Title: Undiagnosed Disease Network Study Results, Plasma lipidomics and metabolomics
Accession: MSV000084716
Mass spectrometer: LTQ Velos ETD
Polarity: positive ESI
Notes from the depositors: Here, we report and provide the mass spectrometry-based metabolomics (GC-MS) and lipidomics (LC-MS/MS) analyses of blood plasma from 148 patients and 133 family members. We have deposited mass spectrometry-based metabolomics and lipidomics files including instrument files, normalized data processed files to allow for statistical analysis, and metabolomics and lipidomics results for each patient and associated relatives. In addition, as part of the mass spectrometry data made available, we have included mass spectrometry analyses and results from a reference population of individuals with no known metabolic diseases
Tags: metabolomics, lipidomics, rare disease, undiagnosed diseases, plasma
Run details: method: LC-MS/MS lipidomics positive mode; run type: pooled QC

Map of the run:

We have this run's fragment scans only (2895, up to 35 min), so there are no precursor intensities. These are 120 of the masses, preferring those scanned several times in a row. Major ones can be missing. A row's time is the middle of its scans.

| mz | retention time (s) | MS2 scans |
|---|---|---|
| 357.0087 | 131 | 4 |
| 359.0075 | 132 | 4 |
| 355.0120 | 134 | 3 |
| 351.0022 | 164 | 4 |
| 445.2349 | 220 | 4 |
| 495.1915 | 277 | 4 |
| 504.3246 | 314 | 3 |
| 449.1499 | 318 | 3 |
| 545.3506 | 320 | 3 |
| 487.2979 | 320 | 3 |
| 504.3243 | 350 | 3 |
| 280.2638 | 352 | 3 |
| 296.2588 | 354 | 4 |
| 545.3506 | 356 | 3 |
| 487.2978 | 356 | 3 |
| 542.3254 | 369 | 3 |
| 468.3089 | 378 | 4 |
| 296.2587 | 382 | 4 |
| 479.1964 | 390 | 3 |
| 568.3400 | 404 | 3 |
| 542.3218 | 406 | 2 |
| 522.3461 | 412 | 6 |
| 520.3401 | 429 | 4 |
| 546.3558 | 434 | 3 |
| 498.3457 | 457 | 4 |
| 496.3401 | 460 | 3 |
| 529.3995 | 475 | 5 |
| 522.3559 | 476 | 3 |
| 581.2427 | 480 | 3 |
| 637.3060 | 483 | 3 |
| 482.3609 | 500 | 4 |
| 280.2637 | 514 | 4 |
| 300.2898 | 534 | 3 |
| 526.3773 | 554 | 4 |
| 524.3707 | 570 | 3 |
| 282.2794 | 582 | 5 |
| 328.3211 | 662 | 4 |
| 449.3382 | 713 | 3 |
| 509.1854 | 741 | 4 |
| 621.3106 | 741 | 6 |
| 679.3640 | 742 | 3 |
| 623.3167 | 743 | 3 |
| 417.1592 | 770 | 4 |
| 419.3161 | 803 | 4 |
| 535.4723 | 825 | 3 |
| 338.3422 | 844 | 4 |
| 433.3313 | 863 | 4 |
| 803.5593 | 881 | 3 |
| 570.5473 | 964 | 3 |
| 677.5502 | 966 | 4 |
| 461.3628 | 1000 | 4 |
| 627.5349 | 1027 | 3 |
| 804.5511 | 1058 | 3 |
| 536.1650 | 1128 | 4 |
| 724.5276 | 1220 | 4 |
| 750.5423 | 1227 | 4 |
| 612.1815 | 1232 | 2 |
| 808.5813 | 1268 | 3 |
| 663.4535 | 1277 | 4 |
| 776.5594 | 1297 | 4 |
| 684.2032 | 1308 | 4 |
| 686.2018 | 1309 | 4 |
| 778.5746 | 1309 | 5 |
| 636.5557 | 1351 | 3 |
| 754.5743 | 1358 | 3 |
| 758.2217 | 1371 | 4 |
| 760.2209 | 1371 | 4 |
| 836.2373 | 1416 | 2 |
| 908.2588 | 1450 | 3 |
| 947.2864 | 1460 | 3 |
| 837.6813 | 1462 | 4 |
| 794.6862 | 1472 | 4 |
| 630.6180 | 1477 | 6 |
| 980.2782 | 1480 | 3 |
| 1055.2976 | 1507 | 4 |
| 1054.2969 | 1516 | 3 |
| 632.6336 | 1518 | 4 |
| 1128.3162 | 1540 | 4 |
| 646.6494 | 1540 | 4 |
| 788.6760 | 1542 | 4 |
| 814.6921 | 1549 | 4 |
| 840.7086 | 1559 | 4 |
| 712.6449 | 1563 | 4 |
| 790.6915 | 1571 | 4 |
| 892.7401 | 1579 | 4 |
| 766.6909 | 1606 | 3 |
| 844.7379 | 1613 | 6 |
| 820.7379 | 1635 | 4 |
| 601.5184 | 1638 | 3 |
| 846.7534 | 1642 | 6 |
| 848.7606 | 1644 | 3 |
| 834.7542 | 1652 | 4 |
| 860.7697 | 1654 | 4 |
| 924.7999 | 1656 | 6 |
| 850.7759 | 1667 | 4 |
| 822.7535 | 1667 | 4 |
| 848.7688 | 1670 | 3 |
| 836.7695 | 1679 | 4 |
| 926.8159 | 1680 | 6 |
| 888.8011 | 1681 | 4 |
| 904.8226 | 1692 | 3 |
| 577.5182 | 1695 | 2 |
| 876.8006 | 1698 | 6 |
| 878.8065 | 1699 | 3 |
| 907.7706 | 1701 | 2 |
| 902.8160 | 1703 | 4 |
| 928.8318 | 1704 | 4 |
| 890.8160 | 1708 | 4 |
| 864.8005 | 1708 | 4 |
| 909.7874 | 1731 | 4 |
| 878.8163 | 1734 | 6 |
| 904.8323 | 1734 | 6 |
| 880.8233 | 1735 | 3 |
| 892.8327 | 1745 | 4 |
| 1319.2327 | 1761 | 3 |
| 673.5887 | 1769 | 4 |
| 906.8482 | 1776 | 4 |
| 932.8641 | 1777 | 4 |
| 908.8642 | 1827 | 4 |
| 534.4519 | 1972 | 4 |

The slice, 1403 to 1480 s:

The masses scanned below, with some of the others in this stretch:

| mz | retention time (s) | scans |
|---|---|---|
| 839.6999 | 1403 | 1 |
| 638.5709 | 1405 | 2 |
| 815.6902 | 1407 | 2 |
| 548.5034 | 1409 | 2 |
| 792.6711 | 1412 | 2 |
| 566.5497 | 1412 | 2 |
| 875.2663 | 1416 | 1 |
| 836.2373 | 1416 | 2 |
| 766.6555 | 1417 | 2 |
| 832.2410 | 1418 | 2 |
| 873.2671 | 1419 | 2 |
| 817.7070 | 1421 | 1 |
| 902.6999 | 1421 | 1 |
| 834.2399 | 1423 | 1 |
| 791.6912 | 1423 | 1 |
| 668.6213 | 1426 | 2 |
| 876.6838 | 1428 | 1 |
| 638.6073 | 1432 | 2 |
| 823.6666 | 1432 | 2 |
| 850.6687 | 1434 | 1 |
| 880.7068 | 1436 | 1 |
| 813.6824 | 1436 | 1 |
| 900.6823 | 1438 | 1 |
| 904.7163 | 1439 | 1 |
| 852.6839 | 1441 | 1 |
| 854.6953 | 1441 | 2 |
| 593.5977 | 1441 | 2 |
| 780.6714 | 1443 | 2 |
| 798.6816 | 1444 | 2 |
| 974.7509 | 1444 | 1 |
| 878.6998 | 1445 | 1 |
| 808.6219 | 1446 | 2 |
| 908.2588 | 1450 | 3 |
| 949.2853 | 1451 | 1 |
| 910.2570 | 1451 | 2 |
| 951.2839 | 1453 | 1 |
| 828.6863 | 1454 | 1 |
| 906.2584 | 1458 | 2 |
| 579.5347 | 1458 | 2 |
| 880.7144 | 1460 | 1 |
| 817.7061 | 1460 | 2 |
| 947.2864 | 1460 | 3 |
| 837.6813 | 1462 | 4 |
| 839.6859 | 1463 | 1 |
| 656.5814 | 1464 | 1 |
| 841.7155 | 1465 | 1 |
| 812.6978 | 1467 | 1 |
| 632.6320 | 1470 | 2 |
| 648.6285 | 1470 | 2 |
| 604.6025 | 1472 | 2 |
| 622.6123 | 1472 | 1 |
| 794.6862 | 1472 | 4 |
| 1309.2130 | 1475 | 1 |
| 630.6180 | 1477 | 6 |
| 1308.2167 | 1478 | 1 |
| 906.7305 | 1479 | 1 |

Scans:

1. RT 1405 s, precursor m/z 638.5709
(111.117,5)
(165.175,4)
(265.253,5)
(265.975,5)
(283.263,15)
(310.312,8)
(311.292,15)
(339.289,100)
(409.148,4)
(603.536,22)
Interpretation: DG 18:1_18:1, C39H72O5, [M+NH4]+; diacylglycerol by its class-specific fragments.
Fragment ions:
  603.536: C39H71O4+ (loss of H2O + NH3)
  339.289: C21H39O3+
  310.312: C20H40NO+
  283.263: C18H35O2+
  265.253: C18H33O+
  111.117: C8H15+

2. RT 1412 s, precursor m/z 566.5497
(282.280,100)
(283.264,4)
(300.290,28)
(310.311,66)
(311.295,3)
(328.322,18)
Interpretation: Ion C36H72NO3+, likely [M+H]+ of C36H71NO3; structure open.
Fragment ions:
  328.322: C20H42NO2+
  310.311: C20H40NO+
  300.290: C18H38NO2+
  283.264: C18H35O2+
  282.280: C18H36NO+
Possible structures for C36H71NO3 [M+H]+ (probability):
  N-hexadecanoyl-N-(2-hydroxyethyl)octadecanamide, CCCCCCCCCCCCCCCCCC(=O)N(CCO)C(=O)CCCCCCCCCCCCCCC: 0.06
  CCCCCCCCCCCCCCCCCC(=O)NCCOC(=O)CCCCCCCCCCCCCCC (in silico): 0.03
  CCCCCCCCCCCCCCCCCC(=O)OCCNC(=O)CCCCCCCCCCCCCCC (in silico): 0.03
  not listed: 0.88

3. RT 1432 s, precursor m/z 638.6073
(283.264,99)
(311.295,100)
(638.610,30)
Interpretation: Ion formula C40H80NO4+; adduct and structure open.
Fragment ions:
  638.610: precursor
  311.295: C20H39O2+
  283.264: C18H35O2+

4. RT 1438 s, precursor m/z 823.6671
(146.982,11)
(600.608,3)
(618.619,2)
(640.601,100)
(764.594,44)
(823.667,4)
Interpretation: Ion C46H93N2NaO6P+, likely [M+Na]+ of C46H93N2O6P; structure open. Likely class: Sphingolipids.
Fragment ions:
  823.667: precursor
  764.594: C43H84NNaO6P+ (loss of C3H9N)
  146.982: C2H5NaO4P+

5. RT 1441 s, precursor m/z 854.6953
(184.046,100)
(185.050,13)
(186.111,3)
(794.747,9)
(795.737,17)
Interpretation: Best ion formula, uncertain: C50H97NO7P+. This scan alone may not settle the call.

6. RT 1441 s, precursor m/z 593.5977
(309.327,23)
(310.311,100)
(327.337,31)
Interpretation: [M+H]+ of C38H76N2O2; probably CCCCCCCCCCCCCCCCCC(=O)NCCNC(=O)CCCCCCCCCCCCCCCCC or a near isomer. Likely class: Fatty Acyls.
Fragment ions:
  327.337: C20H43N2O+
  310.311: C20H40NO+
  309.327: C20H41N2+

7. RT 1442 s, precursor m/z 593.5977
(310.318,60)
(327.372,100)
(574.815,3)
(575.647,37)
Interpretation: Best ion formula, uncertain: C38H77N2O2+. This scan alone may not settle the call.
Fragment ions:
  327.372: C21H47N2+
Possible structures for C38H76N2O2 [M+H]+ (probability):
  CCCCCCCCCCCCCCCCCC(=O)NCCNC(=O)CCCCCCCCCCCCCCCCC: 0.29
  not listed: 0.71

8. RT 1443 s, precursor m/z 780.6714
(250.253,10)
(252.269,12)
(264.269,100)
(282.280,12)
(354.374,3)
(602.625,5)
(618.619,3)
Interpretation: Ion C47H90NO7+, likely [M+H-H2O]+ of C47H91NO8; structure open. Likely class: Sphingolipids.
Fragment ions:
  602.625: C41H80NO+ (loss of C6H10O6)
  282.280: C18H36NO+
  264.269: C18H34N+
  252.269: C17H34N+
  250.253: C17H32N+

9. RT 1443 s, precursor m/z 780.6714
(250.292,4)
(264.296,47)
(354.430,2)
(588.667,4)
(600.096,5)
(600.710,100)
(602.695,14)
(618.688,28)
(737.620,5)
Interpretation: Ion formula C47H90NO7+; adduct and structure open. This scan alone may not settle the call. Much of the strong signal is not assigned to this ion.

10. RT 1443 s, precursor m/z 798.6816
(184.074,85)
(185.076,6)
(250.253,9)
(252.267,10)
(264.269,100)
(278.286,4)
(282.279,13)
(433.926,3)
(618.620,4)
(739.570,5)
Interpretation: Lipid: HexCer 18:1;O2/23:0 (C47H91NO8, [M+H]+).
Fragment ions:
  618.620: C41H80NO2+ (loss of C6H12O6)
  282.279: C18H36NO+
  264.269: C18H34N+
  250.253: C17H32N+

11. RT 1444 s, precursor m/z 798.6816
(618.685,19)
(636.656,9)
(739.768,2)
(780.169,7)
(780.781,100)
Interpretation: Ion formula C47H92NO8+; adduct and structure open. This scan alone may not settle the call. Much of the strong signal is not assigned to this ion.

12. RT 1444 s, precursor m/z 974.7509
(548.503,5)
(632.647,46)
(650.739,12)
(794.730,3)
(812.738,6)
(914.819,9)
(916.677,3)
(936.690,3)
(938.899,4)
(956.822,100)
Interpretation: Best ion formula, uncertain: C54H104NO13+. This scan alone may not settle the call. Much of the strong signal is not assigned to this ion.

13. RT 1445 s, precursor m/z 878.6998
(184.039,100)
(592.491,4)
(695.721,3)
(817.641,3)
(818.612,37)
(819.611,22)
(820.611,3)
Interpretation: Ion C52H97NO7P+, likely [M+H]+ of C52H96NO7P; structure open. This scan alone may not settle the call.
Fragment ions:
  184.039: C11H6NO2+

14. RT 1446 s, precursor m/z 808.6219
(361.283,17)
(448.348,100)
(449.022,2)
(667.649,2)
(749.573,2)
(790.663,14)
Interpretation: Ion formula C47H87NO7P+; adduct and structure open. This scan alone may not settle the call.

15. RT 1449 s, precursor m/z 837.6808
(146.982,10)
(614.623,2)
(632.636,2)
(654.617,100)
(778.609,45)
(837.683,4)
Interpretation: Probably SM 42:1;O2, C47H95N2O6P, as [M+Na]+.
Fragment ions:
  837.683: precursor
  778.609: C44H86NNaO6P+ (loss of C3H9N)
  146.982: C2H5NaO4P+

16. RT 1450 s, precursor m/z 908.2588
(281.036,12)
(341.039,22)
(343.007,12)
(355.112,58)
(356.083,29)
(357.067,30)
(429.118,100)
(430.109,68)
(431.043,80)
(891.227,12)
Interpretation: Reads as siloxane background ion. This scan alone may not settle the call.

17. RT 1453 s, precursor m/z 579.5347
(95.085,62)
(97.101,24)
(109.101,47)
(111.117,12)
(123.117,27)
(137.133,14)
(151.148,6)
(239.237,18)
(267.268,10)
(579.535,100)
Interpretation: Best ion formula, uncertain: C37H71O4+.
Fragment ions:
  579.535: precursor
  267.268: C18H35O+
  239.237: C16H31O+
  151.148: C11H19+
  137.133: C10H17+
  123.117: C9H15+
  111.117: C8H15+
  109.101: C8H13+
  97.101: C7H13+
  95.085: C7H11+

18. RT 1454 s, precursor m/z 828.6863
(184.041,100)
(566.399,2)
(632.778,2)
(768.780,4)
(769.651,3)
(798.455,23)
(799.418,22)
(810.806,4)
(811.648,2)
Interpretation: Best ion formula, uncertain: C48H95NO7P+. This scan alone may not settle the call.

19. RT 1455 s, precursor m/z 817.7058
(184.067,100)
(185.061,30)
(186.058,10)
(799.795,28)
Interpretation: Best ion formula, uncertain: C47H96N2O6P+. What was isolated is the M+2 isotope of that ion.

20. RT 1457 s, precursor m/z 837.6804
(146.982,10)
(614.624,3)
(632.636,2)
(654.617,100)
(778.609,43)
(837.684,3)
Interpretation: Probably SM 42:1;O2, C47H95N2O6P, as [M+Na]+.
Fragment ions:
  837.684: precursor
  778.609: C44H86NNaO6P+ (loss of C3H9N)
  146.982: C2H5NaO4P+

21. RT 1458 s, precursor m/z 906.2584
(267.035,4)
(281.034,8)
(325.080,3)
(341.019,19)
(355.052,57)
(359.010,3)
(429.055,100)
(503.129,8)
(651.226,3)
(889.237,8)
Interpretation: Reads as siloxane background ion. This scan alone may not settle the call.

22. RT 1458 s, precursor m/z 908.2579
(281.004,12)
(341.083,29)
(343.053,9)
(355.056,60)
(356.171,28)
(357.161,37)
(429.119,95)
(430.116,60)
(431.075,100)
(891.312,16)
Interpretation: Reads as siloxane background ion. This scan alone may not settle the call.

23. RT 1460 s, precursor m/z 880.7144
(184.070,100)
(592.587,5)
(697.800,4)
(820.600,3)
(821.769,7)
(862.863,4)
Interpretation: Best ion formula, uncertain: C52H99NO7P+. This scan alone may not settle the call.

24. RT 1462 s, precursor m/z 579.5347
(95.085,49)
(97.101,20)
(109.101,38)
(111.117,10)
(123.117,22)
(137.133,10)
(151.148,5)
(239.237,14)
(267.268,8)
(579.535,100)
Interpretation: Best ion formula, uncertain: C37H71O4+.
Fragment ions:
  579.535: precursor
  267.268: C18H35O+
  239.237: C16H31O+
  151.148: C11H19+
  137.133: C10H17+
  123.117: C9H15+
  111.117: C8H15+
  109.101: C8H13+
  97.101: C7H13+
  95.085: C7H11+

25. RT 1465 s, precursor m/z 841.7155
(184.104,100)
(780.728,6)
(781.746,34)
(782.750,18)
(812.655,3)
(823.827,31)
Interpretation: Best ion formula, uncertain: C49H98N2O6P+. This scan alone may not settle the call. Much of the strong signal is not assigned to this ion.

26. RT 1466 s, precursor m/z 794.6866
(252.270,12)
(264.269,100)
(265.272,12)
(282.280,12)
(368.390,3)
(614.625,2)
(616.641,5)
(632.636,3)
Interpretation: Ion C48H92NO7+, likely [M+H-H2O]+ of C48H93NO8; structure open.
Fragment ions:
  616.641: C42H82NO+ (loss of C6H10O6)
  282.280: C18H36NO+
  264.269: C18H34N+
  252.270: C17H34N+

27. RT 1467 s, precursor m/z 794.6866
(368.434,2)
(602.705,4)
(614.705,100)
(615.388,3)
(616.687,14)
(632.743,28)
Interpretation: Ion formula C48H92NO7+; adduct and structure open. This scan alone may not settle the call. Much of the strong signal is not assigned to this ion.

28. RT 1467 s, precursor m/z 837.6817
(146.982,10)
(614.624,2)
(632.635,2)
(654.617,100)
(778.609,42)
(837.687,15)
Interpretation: Probably SM 42:1;O2, C47H95N2O6P, as [M+Na]+.
Fragment ions:
  837.687: precursor
  778.609: C44H86NNaO6P+ (loss of C3H9N)
  146.982: C2H5NaO4P+

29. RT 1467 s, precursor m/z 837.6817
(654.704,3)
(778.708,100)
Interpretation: Ion formula C47H95N2NaO6P+; adduct and structure open. This scan alone may not settle the call.

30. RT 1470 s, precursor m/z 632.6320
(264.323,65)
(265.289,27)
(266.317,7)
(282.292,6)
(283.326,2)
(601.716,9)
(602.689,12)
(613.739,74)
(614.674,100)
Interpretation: Reads as inorganic or metal-containing ion. This scan alone may not settle the call.

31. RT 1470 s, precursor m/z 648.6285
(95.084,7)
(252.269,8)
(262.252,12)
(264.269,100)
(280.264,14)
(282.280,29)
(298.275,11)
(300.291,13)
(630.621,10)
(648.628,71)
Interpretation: The fragments point to ceramide: Cer 18:1;O2/24:1, C42H81NO3, [M+H]+.
Fragment ions:
  648.628: precursor
  630.621: C42H80NO2+ (loss of H2O)
  300.291: C18H38NO2+
  298.275: C18H36NO2+
  282.280: C18H36NO+
  280.264: C18H34NO+
  264.269: C18H34N+
  262.252: C18H32N+
  252.269: C17H34N+

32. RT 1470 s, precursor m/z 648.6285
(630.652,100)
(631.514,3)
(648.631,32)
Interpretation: Ion formula C42H82NO3+; adduct and structure open. This scan alone may not settle the call. Much of the strong signal is not assigned to this ion.

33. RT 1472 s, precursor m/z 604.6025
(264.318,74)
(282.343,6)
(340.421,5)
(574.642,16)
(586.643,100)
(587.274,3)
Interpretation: Best ion formula, uncertain: C40H78NO2+. This scan alone may not settle the call. Much of the strong signal is not assigned to this ion.

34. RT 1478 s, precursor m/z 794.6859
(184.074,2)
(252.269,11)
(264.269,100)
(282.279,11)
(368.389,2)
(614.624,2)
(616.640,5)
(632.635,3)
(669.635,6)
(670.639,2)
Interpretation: Ion C48H92NO7+, likely [M+H-H2O]+ of C48H93NO8; structure open.
Fragment ions:
  616.640: C42H82NO+ (loss of C6H10O6)
  282.279: C18H36NO+
  264.269: C18H34N+
  252.269: C17H34N+

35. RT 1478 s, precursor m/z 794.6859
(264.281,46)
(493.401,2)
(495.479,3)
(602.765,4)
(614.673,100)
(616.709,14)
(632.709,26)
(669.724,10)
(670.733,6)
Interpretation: Ion C48H92NO7+, likely [M+H-H2O]+ of C48H93NO8; structure open. This scan alone may not settle the call.
Fragment ions:
  632.709: C44H90N+ (loss of C4H2O7)

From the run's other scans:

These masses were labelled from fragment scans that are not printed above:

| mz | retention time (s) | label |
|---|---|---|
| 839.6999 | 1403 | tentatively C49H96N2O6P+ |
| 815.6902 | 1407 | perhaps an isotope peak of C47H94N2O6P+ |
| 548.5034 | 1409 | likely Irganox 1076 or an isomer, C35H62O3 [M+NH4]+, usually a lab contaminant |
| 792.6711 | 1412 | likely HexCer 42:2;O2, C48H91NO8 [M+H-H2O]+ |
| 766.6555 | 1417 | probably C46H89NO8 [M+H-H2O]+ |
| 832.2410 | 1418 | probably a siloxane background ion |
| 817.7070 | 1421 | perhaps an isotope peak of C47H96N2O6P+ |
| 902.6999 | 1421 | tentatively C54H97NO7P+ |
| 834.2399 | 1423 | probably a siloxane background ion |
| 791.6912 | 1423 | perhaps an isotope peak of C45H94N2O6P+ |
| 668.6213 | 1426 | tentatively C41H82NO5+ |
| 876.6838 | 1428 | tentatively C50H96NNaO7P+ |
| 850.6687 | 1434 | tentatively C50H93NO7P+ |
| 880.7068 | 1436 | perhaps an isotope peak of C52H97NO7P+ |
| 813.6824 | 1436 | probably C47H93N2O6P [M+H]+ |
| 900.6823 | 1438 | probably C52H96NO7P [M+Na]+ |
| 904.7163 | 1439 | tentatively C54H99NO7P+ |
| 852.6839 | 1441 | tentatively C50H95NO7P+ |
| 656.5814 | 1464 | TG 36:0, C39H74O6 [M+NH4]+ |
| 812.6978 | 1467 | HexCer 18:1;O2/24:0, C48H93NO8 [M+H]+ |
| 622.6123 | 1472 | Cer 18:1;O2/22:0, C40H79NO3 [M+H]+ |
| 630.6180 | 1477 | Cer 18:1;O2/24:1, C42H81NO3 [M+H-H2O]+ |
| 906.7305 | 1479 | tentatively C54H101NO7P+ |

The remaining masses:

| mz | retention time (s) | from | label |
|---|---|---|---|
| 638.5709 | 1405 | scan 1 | DG 18:1_18:1, C39H72O5 [M+NH4]+ |
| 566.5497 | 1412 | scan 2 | probably C36H71NO3 [M+H]+ |
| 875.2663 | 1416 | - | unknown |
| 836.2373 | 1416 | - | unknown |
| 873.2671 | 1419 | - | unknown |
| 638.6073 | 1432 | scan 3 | C40H80NO4+ |
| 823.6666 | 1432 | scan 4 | probably C46H93N2O6P [M+Na]+ |
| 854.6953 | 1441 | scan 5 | tentatively C50H97NO7P+ |
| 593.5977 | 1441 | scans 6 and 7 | likely CCCCCCCCCCCCCCCCCC(=O)NCCNC(=O)CCCCCCCCCCCCCCCCC or an isomer, C38H76N2O2 [M+H]+, usually a lab contaminant |
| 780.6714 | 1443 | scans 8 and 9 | probably C47H91NO8 [M+H-H2O]+ |
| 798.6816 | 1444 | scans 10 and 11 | HexCer 18:1;O2/23:0, C47H91NO8 [M+H]+ |
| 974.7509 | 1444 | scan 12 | tentatively C54H104NO13+ (the spectrum may be mixed) |
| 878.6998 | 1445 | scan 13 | probably C52H96NO7P [M+H]+ |
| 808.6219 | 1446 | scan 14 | probably C47H87NO7P+ |
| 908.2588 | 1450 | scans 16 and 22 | probably a siloxane background ion |
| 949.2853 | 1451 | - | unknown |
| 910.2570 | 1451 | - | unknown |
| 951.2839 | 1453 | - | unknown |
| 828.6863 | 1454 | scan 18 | tentatively C48H95NO7P+ |
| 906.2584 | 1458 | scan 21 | probably a siloxane background ion |
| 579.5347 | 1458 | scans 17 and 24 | tentatively C37H71O4+ |
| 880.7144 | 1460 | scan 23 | tentatively C52H99NO7P+ |
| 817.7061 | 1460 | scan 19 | perhaps an isotope peak of C47H96N2O6P+ |
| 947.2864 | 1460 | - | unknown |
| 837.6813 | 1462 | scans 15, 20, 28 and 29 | likely SM 42:1;O2, C47H95N2O6P [M+Na]+ |
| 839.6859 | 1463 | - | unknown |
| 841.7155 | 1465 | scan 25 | tentatively C49H98N2O6P+ (the spectrum may be mixed) |
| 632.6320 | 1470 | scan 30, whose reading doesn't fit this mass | unknown |
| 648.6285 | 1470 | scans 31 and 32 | Cer 18:1;O2/24:1, C42H81NO3 [M+H]+ |
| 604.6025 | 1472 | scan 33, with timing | probably [M+H-H2O]+ of the molecule that gives 622.6123 (Cer 18:1;O2/22:0) |
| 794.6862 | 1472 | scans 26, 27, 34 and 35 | probably C48H93NO8 [M+H-H2O]+ |
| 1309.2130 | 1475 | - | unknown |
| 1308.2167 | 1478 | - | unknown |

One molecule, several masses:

- At 1472 s, 2 masses probably come from one molecule, Cer 18:1;O2/22:0 (C40H79NO3): 622.6123 [M+H]+ and 604.6025 [M+H-H2O]+.